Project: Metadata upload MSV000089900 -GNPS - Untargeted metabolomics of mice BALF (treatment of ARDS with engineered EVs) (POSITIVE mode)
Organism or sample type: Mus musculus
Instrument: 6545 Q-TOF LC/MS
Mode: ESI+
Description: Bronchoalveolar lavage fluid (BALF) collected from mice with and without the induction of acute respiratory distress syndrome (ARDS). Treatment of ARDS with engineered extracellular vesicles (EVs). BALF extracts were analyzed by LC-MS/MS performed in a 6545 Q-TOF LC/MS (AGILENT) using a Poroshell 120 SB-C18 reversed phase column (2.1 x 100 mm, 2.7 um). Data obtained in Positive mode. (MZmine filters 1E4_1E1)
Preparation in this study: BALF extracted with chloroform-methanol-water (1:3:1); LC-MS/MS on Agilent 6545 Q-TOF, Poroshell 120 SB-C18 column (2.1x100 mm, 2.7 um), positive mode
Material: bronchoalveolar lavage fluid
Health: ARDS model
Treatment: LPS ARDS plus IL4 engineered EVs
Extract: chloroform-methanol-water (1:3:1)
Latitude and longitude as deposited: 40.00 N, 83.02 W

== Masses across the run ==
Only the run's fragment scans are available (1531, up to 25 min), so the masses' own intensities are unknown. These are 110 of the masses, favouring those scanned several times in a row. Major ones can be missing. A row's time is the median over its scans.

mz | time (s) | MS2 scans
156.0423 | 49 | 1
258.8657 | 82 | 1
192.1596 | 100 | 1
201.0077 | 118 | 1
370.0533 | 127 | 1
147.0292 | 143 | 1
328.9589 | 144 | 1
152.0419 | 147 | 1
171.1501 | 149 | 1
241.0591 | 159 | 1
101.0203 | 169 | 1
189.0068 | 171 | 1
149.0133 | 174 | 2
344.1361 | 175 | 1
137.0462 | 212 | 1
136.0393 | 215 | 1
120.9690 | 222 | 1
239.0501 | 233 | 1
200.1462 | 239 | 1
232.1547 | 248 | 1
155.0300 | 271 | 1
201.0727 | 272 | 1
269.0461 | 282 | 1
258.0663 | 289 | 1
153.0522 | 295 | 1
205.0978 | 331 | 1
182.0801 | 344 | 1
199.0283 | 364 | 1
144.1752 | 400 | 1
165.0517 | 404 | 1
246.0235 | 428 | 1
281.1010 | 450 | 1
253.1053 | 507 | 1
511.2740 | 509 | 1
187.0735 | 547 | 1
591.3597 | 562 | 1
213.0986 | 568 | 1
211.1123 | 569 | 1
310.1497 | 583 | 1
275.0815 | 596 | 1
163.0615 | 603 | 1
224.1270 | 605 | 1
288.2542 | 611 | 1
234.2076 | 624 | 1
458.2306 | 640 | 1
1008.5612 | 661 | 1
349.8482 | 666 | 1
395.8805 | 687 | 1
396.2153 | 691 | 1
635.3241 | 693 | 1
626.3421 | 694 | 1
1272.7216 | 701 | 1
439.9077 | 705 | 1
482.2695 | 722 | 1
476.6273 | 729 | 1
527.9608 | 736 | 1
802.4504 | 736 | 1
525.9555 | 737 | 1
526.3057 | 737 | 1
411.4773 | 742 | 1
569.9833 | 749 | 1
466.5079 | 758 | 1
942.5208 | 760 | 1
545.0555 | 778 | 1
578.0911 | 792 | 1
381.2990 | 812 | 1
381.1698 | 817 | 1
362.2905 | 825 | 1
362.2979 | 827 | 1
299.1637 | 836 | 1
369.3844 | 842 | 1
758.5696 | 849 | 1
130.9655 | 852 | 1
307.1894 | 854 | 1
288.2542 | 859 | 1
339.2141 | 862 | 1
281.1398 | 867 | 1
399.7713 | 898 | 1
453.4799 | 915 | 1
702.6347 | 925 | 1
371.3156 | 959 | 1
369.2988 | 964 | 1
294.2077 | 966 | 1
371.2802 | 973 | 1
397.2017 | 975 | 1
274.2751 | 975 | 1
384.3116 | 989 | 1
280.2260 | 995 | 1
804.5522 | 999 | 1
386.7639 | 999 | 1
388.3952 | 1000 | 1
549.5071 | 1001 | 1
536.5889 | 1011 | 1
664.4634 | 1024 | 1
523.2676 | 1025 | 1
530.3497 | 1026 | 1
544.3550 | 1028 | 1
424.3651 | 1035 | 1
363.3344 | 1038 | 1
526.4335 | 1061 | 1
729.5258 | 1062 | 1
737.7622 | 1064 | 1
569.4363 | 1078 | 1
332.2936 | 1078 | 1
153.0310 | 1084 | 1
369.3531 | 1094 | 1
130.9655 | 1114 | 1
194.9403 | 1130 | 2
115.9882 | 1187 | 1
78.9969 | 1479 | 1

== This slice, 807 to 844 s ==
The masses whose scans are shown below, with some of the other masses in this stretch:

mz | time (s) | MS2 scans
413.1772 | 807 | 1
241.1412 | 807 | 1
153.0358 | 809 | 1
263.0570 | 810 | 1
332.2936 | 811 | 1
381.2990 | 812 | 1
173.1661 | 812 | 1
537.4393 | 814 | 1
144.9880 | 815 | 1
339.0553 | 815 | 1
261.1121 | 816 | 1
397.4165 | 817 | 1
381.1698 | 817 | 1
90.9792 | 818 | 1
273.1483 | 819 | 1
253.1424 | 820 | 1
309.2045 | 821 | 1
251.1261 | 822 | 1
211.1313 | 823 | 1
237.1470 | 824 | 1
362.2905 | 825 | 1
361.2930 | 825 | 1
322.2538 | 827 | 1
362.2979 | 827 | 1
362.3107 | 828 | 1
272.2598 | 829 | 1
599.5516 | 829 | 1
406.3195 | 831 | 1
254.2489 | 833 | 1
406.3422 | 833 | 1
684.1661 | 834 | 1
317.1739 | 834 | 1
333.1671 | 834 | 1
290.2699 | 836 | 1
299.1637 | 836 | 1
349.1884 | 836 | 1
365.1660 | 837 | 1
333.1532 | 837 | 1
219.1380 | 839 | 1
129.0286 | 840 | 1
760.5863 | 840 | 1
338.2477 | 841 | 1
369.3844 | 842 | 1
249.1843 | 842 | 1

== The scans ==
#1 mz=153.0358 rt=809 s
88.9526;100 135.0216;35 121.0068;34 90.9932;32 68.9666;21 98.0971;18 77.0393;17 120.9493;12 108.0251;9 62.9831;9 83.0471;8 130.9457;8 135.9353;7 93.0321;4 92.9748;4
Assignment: Unknown.

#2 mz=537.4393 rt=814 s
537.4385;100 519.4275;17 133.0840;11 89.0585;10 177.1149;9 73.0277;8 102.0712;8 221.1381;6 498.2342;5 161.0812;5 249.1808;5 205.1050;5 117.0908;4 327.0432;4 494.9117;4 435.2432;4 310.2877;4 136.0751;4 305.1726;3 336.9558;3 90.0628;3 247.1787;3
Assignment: Precursor loses H2O to 519.4275.

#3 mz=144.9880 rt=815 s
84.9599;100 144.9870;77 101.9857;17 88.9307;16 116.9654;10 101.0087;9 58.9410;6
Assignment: Reads as inorganic or metal-containing ion. This scan alone may not settle the call.

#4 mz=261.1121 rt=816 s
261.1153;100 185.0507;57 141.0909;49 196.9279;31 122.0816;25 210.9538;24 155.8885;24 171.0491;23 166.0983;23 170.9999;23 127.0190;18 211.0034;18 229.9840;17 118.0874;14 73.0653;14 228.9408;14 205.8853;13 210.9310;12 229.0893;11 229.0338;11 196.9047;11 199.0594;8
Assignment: No confident match or formula.

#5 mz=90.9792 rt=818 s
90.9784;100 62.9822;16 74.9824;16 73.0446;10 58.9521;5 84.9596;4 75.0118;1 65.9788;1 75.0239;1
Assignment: Reads as inorganic or metal-containing ion.

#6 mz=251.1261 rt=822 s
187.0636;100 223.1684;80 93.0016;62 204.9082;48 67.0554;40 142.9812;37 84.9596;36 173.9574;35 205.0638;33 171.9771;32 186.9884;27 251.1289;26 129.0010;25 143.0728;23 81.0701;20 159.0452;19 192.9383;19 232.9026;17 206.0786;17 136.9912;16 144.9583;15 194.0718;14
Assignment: Ion formula probably C12H20NaO4+. This spectrum alone may not be enough to confirm it. Much of the strong signal is not assigned to this ion.

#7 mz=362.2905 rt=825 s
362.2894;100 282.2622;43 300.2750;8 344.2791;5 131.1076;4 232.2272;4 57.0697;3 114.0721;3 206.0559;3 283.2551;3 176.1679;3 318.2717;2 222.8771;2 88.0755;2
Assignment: Precursor loses H2O to 344.2791.

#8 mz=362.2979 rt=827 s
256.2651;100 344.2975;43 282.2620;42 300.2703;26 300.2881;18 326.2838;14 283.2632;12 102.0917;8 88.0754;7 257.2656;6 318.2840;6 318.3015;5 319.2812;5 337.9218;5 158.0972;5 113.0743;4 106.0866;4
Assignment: Unknown.

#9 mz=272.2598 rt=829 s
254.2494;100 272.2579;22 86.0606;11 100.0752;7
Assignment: C16H34NO2+; most likely C16H33NO2 as [M+H]+. No structure assigned.
Chance of each structure for C16H33NO2 [M+H]+:
- 11% CCCCCCCCCCCCN1CCOC(O)C1 (in silico)
- 89% other
Peaks:
- 272.2579 C16H34NO2+ (precursor)
- 254.2494 C16H32NO+ (loss of H2O)
- 100.0752 C5H10NO+ (loss of C11H24O)
- 86.0606 C4H8NO+ (loss of C12H26O)

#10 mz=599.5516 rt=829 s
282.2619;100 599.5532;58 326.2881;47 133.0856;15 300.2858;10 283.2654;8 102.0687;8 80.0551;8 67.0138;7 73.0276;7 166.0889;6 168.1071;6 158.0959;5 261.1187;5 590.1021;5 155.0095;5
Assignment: No confident match or formula.

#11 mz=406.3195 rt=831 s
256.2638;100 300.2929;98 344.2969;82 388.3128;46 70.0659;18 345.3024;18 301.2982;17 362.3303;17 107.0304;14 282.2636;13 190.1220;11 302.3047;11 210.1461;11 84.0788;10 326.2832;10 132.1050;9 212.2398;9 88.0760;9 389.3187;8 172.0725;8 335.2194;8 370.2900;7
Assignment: Precursor loses CO2 to 362.3303.

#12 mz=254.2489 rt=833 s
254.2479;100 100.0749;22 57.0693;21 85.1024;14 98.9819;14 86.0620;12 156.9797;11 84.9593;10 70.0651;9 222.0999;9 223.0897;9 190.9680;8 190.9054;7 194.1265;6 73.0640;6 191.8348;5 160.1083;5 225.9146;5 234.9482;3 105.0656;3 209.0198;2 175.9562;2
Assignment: Ion formula probably C16H32NO+.

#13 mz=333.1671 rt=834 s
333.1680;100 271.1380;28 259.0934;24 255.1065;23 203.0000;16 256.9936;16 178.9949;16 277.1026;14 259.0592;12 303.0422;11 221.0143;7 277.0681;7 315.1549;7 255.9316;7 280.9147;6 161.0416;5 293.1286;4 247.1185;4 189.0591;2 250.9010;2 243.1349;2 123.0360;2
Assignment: Precursor loses H2O to 315.1549, C4H8 to 277.1026.

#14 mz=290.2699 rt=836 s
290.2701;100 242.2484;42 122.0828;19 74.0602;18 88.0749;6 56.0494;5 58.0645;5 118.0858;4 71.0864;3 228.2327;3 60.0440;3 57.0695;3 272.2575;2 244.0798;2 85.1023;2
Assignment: C16H36NO3+; most likely C16H35NO3 as [M+H]+. No structure assigned. Class: Organonitrogen compounds.
Chance of each structure for C16H35NO3 [M+H]+:
- 49% N,N-bis(2-hydroxyethyl)dodecan-1-amine oxide, CCCCCCCCCCCC[N+]([O-])(CCO)CCO
- 51% other
Peaks:
- 290.2701 C16H36NO3+ (precursor)
- 272.2575 C16H34NO2+ (loss of H2O)
- 242.2484 C15H32NO+ (loss of CH4O2)
- 228.2327 C14H30NO+ (loss of C2H6O2)
- 118.0858 C5H12NO2+ (loss of C11H24O)
- 88.0749 C4H10NO+
- 85.1023 C6H13+
- 74.0602 C3H8NO+
- 71.0864 C5H11+
- 60.0440 C2H6NO+
- 58.0645 C3H8N+
- 57.0695 C4H9+
- 56.0494 C3H6N+

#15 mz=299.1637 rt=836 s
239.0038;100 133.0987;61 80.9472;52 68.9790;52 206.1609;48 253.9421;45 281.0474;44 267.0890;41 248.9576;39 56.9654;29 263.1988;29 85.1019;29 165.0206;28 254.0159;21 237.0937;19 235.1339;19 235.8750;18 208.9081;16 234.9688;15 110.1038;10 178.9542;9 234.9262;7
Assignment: Ion formula probably C17H24NaO3+. This ion alone may not settle the call. Much of the strong signal is not assigned to this ion.

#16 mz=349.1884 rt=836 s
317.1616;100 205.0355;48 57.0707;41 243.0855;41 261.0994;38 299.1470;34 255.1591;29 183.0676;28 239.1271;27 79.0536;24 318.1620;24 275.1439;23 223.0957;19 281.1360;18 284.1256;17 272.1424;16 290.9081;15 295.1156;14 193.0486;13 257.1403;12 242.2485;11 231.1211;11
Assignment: Precursor loses CH4O to 317.1616.

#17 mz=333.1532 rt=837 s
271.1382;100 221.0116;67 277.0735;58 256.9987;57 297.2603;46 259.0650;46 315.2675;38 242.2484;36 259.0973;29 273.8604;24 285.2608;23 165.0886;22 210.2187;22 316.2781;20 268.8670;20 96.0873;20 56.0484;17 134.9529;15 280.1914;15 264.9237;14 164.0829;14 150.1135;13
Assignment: No annotation.

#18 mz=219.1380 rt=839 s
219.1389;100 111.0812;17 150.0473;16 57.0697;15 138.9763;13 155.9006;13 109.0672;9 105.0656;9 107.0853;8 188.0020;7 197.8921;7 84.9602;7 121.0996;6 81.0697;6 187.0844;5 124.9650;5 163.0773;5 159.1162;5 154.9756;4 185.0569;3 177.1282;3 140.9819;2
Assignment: Ion formula probably C14H19O2+.

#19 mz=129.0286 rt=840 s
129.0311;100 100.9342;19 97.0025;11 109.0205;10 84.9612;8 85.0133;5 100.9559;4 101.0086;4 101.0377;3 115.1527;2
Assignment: Reads as inorganic or metal-containing ion.

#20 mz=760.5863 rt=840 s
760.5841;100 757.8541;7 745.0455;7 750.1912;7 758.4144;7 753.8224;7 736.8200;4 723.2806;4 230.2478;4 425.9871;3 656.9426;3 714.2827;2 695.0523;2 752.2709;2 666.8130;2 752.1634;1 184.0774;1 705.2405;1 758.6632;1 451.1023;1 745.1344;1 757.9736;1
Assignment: Ion formula probably C42H83NO8P+.

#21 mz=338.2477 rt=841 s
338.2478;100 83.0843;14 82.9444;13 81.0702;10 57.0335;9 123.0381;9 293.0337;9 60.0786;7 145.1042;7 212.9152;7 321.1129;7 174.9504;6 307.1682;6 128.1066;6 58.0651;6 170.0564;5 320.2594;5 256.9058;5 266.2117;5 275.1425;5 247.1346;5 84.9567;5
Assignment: Unassigned.

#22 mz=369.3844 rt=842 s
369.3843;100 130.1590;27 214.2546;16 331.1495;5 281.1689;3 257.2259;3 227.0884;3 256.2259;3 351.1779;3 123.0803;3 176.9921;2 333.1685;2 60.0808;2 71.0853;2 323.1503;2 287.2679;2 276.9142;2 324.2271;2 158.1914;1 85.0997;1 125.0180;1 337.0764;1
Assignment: Ion formula probably C23H49N2O+.

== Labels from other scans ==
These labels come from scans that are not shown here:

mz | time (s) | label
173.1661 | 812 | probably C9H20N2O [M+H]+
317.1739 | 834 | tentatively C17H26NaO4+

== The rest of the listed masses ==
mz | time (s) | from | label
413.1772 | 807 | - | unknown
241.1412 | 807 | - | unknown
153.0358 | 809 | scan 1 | unknown
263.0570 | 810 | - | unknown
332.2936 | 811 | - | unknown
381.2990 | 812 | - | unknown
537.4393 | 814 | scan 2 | unknown
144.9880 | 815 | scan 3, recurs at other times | probably an inorganic or metal-containing ion (perhaps background, or a peak's tail)
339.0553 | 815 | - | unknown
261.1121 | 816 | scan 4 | unknown
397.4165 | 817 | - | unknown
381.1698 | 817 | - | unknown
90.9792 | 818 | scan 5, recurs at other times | probably an inorganic or metal-containing ion (perhaps background, or a peak's tail)
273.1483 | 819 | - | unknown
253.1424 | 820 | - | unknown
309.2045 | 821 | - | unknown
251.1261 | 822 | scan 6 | tentatively C12H20NaO4+ (the spectrum may be mixed)
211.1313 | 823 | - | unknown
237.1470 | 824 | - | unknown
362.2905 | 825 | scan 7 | unknown
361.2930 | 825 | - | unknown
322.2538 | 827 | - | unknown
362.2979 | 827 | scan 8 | unknown
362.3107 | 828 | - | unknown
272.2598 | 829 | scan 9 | probably C16H33NO2 [M+H]+
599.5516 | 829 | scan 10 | unknown
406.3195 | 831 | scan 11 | unknown
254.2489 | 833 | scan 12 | tentatively C16H32NO+
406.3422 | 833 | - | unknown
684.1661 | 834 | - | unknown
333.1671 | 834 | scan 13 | unknown
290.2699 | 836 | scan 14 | probably C16H35NO3 [M+H]+
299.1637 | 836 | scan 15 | tentatively C17H24NaO3+ (the spectrum may be mixed)
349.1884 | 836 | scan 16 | unknown
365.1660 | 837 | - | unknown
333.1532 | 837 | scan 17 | unknown
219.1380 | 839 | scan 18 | tentatively C14H19O2+
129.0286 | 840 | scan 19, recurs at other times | probably an inorganic or metal-containing ion (perhaps background, or a peak's tail)
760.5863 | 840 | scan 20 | tentatively C42H83NO8P+
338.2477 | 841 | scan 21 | unknown
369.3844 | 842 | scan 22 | tentatively C23H49N2O+
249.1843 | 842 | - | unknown